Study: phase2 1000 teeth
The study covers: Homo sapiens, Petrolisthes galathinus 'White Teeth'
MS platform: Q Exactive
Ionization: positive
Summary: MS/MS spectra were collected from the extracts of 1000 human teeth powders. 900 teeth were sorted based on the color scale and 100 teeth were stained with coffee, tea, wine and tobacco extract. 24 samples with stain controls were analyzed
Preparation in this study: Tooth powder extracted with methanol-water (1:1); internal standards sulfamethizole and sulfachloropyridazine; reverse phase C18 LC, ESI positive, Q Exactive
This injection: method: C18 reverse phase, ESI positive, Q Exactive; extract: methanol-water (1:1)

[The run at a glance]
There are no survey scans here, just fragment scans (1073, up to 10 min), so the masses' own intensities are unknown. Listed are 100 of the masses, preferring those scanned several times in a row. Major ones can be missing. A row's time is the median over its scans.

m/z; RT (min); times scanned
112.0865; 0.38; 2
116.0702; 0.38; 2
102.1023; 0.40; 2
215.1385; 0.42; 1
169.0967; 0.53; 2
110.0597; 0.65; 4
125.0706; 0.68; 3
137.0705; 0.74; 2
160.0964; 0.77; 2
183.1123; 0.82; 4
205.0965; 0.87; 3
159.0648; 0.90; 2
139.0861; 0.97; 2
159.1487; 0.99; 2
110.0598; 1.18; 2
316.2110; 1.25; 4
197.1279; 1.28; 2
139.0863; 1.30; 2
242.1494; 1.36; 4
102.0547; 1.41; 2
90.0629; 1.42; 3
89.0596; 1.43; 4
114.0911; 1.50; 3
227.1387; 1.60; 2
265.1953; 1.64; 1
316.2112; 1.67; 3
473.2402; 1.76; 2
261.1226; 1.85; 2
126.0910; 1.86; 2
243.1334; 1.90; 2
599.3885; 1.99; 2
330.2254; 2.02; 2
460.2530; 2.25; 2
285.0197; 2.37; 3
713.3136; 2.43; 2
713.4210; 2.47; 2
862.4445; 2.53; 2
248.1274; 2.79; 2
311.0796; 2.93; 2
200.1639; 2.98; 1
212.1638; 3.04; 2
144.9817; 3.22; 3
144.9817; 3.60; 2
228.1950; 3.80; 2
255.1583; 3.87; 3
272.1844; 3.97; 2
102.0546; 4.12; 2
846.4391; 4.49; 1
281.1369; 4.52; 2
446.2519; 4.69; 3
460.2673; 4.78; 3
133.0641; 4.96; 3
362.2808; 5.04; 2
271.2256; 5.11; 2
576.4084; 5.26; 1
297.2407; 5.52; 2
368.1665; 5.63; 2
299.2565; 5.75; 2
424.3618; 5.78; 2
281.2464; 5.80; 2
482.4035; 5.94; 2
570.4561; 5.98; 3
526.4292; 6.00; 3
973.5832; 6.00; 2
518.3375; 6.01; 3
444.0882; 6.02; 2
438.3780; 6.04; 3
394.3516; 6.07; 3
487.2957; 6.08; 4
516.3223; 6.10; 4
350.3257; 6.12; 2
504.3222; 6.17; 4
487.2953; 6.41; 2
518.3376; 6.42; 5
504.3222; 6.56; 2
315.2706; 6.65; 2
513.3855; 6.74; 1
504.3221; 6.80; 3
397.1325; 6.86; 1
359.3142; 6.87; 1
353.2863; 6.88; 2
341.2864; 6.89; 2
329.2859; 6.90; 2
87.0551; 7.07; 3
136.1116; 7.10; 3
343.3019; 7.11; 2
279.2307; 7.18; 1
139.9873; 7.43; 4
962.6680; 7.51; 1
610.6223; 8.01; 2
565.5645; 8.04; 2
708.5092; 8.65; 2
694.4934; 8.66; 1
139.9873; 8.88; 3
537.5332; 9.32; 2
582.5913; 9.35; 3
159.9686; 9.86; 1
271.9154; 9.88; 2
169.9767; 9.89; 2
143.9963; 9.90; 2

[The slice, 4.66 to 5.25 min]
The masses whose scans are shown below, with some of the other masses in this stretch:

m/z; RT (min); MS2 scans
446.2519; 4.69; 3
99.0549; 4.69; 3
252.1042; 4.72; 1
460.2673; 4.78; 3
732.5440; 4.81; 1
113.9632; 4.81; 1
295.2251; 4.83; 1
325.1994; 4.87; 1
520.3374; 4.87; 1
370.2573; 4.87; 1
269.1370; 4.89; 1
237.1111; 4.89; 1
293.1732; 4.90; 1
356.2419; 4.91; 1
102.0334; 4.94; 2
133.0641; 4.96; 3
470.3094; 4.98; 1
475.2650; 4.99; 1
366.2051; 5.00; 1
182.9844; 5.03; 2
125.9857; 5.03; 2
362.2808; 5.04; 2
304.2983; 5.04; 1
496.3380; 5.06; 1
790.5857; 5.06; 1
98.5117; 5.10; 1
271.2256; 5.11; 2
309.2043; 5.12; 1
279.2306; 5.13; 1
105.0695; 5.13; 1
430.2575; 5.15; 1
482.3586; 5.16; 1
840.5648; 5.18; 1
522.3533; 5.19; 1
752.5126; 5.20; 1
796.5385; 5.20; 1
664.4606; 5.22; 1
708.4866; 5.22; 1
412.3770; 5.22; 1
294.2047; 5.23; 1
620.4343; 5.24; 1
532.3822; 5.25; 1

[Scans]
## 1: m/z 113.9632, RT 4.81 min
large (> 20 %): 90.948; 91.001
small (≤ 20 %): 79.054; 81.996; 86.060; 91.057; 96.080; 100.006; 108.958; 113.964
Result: No formula scored well. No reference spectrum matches.

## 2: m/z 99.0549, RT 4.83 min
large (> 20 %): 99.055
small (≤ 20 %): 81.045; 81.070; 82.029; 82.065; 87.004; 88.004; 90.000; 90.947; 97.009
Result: Ion C4H7N2O+, likely [M+H]+ of C4H6N2O; structure open.

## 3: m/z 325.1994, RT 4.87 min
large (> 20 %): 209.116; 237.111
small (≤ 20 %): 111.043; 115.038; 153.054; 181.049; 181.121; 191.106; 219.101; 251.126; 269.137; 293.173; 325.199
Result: Ion C18H29O5+, likely [M+H]+ of C18H28O5; structure open. Estimated probability 0.84.
Annotated peaks: 325.199 C18H29O5+ precursor; 293.173 C17H25O4+ (CH4O lost); 269.137 C14H21O5+ (C4H8 lost); 237.111 C13H17O4+ (C5H12O lost); 209.116 C12H17O3+ (C6H12O2 lost); 191.106 C12H15O2+ (C6H14O3 lost); 181.049 C9H9O4+ (C9H20O lost); 153.054 C8H9O3+ (C10H20O2 lost); 111.043 C6H7O2+

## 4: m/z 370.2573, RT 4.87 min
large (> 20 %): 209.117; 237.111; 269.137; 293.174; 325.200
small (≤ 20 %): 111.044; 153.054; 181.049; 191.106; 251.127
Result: Best ion formula, uncertain: C20H36NO5+. Estimated probability 0.58.
Annotated peaks: 325.200 C18H29O5+ (C2H7N lost); 293.174 C17H25O4+; 269.137 C14H21O5+ (C6H15N lost); 209.117 C12H17O3+ (C8H19NO2 lost)

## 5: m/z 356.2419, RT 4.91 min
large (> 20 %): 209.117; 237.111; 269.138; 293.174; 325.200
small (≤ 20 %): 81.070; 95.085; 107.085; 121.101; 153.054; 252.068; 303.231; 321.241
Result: Ion C19H34NO5+, likely [M+NH4]+ of C19H30O5; structure open. A better scan would help confirm this. Estimated probability 0.71.
Annotated peaks: 325.200 C18H29O5+ (CH5N lost); 293.174 C17H25O4+; 269.138 C14H21O5+ (C5H13N lost); 209.117 C12H17O3+ (C7H17NO2 lost)

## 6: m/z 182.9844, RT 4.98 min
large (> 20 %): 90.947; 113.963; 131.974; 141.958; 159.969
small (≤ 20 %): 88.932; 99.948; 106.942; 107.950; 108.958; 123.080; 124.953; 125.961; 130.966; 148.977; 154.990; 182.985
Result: Likely inorganic or metal-containing ion. Estimated probability 0.80.

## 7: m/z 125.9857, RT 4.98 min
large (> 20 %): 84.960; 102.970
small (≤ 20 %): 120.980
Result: Probably not a sample metabolite as such: calcium adduct ion, CaC3H4NO2+. Estimated probability 0.65.

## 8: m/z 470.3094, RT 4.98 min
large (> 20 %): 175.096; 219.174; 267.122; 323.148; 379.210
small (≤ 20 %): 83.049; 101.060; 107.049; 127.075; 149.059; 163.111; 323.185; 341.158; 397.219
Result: Ion C25H44NO7+, likely [M+NH4]+ of C25H40O7; structure open. Estimated probability 0.84.
Annotated peaks: 341.158 C17H25O7+ (C8H19N lost); 323.185 C18H27O5+ (C7H17NO2 lost); 267.122 C14H19O5+; 219.174 C15H23O+; 175.096 C8H15O4+; 163.111 C11H15O+; 149.059 C9H9O2+; 107.049 C7H7O+; 101.060 C5H9O2+; 83.049 C5H7O+
Ranked candidates for C25H40O7 [M+NH4]+: CCC(=O)OCC(CO)(CO)COC(=O)CCc1cc(C(C)(C)C)c(O)c(C(C)(C)C)c1 (in silico) 20%; none of these 80%

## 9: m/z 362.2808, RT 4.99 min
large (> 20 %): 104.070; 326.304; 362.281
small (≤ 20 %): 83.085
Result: Best ion formula, uncertain: C20H41ClNO2+. Estimated probability 0.62.
Annotated peaks: 362.281 C20H41ClNO2+ precursor; 326.304 C20H40NO2+ (HCl lost); 104.070 C4H10NO2+
Ranked candidates for C20H40ClNO2 [M+H]+: CCCCCCCCCCCCCCC(Cl)C[N+](C)(C)CC(=O)[O-] (in silico) 15%; none of these 85%

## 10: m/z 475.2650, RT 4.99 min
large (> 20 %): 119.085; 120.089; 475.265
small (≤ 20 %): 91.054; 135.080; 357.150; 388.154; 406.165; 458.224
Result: Appears at about the same time as scan 8, and together they fit one molecule, C25H40O7, as [M+NH4]+ there and [M+Na]+ here. That would make the ion C25H40NaO7+.
Annotated peaks: 475.265 C25H40NaO7+ precursor; 119.085 C9H11+

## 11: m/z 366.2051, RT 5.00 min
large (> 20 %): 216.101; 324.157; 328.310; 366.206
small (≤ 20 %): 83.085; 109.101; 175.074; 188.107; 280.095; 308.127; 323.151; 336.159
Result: Best ion formula, uncertain: C23H28NO3+. Estimated probability 0.68.
Annotated peaks: 366.206 C23H28NO3+ precursor; 336.159 C21H22NO3+ (C2H6 lost); 324.157 C20H22NO3+ (C3H6 lost); 323.151 C20H21NO3+•; 308.127 C19H18NO3+ (C4H10 lost); 280.095 C17H14NO3+ (C6H14 lost); 216.101 C13H14NO2+ (C10H14O lost); 188.107 C12H14NO+ (C11H14O2 lost); 175.074 C11H11O2+ (C12H17NO lost); 109.101 C8H13+; 83.085 C6H11+
Ranked candidates for C23H27NO3 [M+H]+: CCCCOc1ccccc1C1C2=C(CCCC2=O)N=C2CCCC(=O)C21 22%; CCCCOc1cc(C2=NCCCC2)cc(C)c1C(=O)Oc1ccccc1 3%; none of these 75%

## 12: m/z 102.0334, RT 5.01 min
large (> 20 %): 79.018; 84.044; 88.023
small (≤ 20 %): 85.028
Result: No formula scored well. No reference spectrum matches.

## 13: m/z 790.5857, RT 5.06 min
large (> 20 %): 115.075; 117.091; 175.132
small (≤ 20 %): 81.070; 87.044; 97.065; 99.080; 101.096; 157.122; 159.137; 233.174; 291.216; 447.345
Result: [M+NH4]+ of C39H80O14, probably CC(O)COC(C)COC(C)COC(C)COC(C)COC(C)COC(C)COC(C)COC(C)COC(C)COC(C)COC(C)COC(C)CO. Estimated probability 0.76. Class: Organooxygen compounds.
Annotated peaks: 233.174 C12H25O4+; 175.132 C9H19O3+; 157.122 C9H17O2+; 117.091 C6H13O2+; 115.075 C6H11O2+; 101.096 C6H13O+; 99.080 C6H11O+; 97.065 C6H9O+
Ranked candidates for C39H80O14 [M+NH4]+: CC(O)COC(C)COC(C)COC(C)COC(C)COC(C)COC(C)COC(C)COC(C)COC(C)COC(C)COC(C)COC(C)CO 76%; none of these 24%

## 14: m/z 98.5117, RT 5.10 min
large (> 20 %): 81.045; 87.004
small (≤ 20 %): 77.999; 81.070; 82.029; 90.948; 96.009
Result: No formula scored well. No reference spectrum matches.

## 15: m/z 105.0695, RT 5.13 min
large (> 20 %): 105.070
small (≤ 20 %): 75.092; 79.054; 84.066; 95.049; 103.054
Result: Composition C8H9+; not identified further.

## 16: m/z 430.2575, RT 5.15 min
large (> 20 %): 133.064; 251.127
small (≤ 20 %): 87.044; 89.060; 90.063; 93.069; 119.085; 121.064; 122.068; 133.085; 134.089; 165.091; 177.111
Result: Best ion formula, uncertain: C25H36NO5+. Estimated probability 0.66.
Annotated peaks: 251.127 C14H19O4+ (C11H17NO lost); 133.064 C9H9O+; 121.064 C8H9O+; 87.044 C4H7O2+

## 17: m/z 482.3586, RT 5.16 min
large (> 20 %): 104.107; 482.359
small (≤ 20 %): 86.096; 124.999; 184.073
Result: Likely the lipid LPC O-16:0 (C24H52NO6P, [M+H]+). Estimated probability 0.84.
Annotated peaks: 482.359 C24H53NO6P+ precursor; 184.073 C5H15NO4P+; 124.999 C2H6O4P+; 104.107 C5H14NO+; 86.096 C5H12N+

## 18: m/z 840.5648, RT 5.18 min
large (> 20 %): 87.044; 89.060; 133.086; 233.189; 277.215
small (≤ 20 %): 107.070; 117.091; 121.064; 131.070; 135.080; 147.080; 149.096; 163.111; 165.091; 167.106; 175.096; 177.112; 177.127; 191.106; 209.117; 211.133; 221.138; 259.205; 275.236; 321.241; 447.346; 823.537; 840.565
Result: Ion C42H82NO15+, likely [M+NH4]+ of C42H78O15; structure open. Estimated probability 0.74.
Annotated peaks: 840.565 C42H82NO15+ precursor; 321.241 C20H33O3+; 277.215 C18H29O2+; 233.189 C16H25O+; 177.112 C8H17O4+; 175.096 C8H15O4+; 165.091 C10H13O2+; 149.096 C10H13O+; 147.080 C10H11O+; 133.086 C6H13O3+; 131.070 C6H11O3+; 121.064 C8H9O+; 89.060 C4H9O2+; 87.044 C4H7O2+

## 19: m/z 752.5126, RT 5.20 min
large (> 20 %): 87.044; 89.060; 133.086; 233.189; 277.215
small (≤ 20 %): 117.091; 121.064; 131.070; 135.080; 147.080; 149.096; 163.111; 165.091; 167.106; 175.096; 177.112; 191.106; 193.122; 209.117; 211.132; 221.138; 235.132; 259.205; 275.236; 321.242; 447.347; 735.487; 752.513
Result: [M+NH4]+ of C38H70O13; best candidate, uncertain: CC(C)(C)CC(C)(C)c1ccc(OCCOCCOCCOCCOCCOCCOCCOCCOCCOCCOCCOCCO)cc1. Estimated probability 0.59. Class: Benzene and substituted derivatives.
Annotated peaks: 752.513 C38H74NO13+ precursor; 735.487 C38H71O13+ (NH3 lost); 321.242 C20H33O3+; 277.215 C18H29O2+; 259.205 C18H27O+; 233.189 C16H25O+; 177.112 C8H17O4+; 175.096 C8H15O4+; 165.091 C10H13O2+; 149.096 C10H13O+; 147.080 C10H11O+; 133.086 C6H13O3+; 131.070 C6H11O3+; 121.064 C8H9O+; 89.060 C4H9O2+; 87.044 C4H7O2+
Ranked candidates for C38H70O13 [M+NH4]+: CC(C)(C)CC(C)(C)c1ccc(OCCOCCOCCOCCOCCOCCOCCOCCOCCOCCOCCOCCO)cc1 59%; CCCCCCCCc1ccc(OCCOCCOCCOCCOCCOCCOCCOCCOCCOCCOCCOCCO)cc1 8%; none of these 33%

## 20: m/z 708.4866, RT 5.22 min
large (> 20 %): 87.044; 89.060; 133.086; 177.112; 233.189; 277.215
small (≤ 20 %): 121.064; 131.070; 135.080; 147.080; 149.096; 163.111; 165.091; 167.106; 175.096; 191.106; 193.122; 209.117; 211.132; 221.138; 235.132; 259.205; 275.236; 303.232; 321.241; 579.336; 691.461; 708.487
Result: [M+NH4]+ of C36H66O12; best candidate, uncertain: Octoxynol-11, CC(C)(C)CC(C)(C)c1ccc(OCCOCCOCCOCCOCCOCCOCCOCCOCCOCCOCCO)cc1. Estimated probability 0.58.
Annotated peaks: 708.487 C36H70NO12+ precursor; 691.461 C36H67O12+ (NH3 lost); 321.241 C20H33O3+; 277.215 C18H29O2+; 259.205 C18H27O+; 233.189 C16H25O+; 191.106 C12H15O2+; 177.112 C8H17O4+; 175.096 C8H15O4+; 165.091 C10H13O2+; 149.096 C10H13O+; 147.080 C10H11O+; 133.086 C6H13O3+; 131.070 C6H11O3+; 121.064 C8H9O+; 89.060 C4H9O2+; 87.044 C4H7O2+
Ranked candidates for C36H66O12 [M+NH4]+: Octoxynol-11, CC(C)(C)CC(C)(C)c1ccc(OCCOCCOCCOCCOCCOCCOCCOCCOCCOCCOCCO)cc1 58%; CCCCCCCCc1ccc(OCCOCCOCCOCCOCCOCCOCCOCCOCCOCCOCCO)cc1 8%; none of these 34%

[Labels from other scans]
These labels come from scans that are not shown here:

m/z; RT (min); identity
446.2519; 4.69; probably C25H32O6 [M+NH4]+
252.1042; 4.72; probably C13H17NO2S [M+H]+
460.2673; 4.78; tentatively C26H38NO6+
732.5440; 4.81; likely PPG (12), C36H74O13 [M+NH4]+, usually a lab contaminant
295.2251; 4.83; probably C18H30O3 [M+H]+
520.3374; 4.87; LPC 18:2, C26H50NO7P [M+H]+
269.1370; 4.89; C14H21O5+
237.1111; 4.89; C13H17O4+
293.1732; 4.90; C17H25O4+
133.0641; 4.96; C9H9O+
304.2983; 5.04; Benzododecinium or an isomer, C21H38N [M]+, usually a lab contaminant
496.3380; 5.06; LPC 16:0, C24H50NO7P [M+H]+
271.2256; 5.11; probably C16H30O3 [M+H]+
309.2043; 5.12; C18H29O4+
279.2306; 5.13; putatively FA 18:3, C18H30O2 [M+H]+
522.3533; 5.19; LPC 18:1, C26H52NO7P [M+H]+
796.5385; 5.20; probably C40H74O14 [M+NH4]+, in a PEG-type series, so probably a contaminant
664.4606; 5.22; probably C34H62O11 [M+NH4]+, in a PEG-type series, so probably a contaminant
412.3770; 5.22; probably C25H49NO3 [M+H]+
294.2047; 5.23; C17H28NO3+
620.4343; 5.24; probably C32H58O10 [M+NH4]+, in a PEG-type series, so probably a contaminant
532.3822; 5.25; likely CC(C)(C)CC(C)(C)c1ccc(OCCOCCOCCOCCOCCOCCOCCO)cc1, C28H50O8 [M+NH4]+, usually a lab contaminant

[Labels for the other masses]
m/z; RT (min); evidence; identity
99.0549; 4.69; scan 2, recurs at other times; probably C4H6N2O [M+H]+ (perhaps background, or a peak's tail)
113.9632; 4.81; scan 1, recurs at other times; unknown (perhaps background, or a peak's tail)
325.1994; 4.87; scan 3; probably C18H28O5 [M+H]+
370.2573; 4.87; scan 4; tentatively C20H36NO5+
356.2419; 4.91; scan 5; probably C19H30O5 [M+NH4]+
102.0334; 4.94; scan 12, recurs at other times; unknown (perhaps background, or a peak's tail)
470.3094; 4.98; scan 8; probably C25H40O7 [M+NH4]+
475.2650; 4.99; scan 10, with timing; probably [M+Na]+ of the molecule that gives 470.3094 (C25H40O7)
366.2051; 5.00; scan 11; tentatively C23H28NO3+
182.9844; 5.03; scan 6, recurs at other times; probably an inorganic or metal-containing ion (perhaps background, or a peak's tail)
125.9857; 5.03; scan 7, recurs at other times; probably a calcium adduct ion (perhaps background, or a peak's tail)
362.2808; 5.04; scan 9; tentatively C20H41ClNO2+
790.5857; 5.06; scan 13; likely CC(O)COC(C)COC(C)COC(C)COC(C)COC(C)COC(C)COC(C)COC(C)COC(C)COC(C)COC(C)COC(C)CO, C39H80O14 [M+NH4]+, usually a lab contaminant
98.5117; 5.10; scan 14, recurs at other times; unknown (perhaps background, or a peak's tail)
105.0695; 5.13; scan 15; probably C8H9+
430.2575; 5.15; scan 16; tentatively C25H36NO5+
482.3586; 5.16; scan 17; likely LPC O-16:0, C24H52NO6P [M+H]+
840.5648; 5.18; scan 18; probably C42H78O15 [M+NH4]+, in a PEG-type series, so probably a contaminant
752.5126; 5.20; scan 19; tentatively CC(C)(C)CC(C)(C)c1ccc(OCCOCCOCCOCCOCCOCCOCCOCCOCCOCCOCCOCCO)cc1, C38H70O13 [M+NH4]+, usually a lab contaminant
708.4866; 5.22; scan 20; tentatively Octoxynol-11, C36H66O12 [M+NH4]+, usually a lab contaminant

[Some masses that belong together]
- At 4.98 min, 2 masses probably come from one molecule, C25H40O7: 470.3094 [M+NH4]+ and 475.2650 [M+Na]+.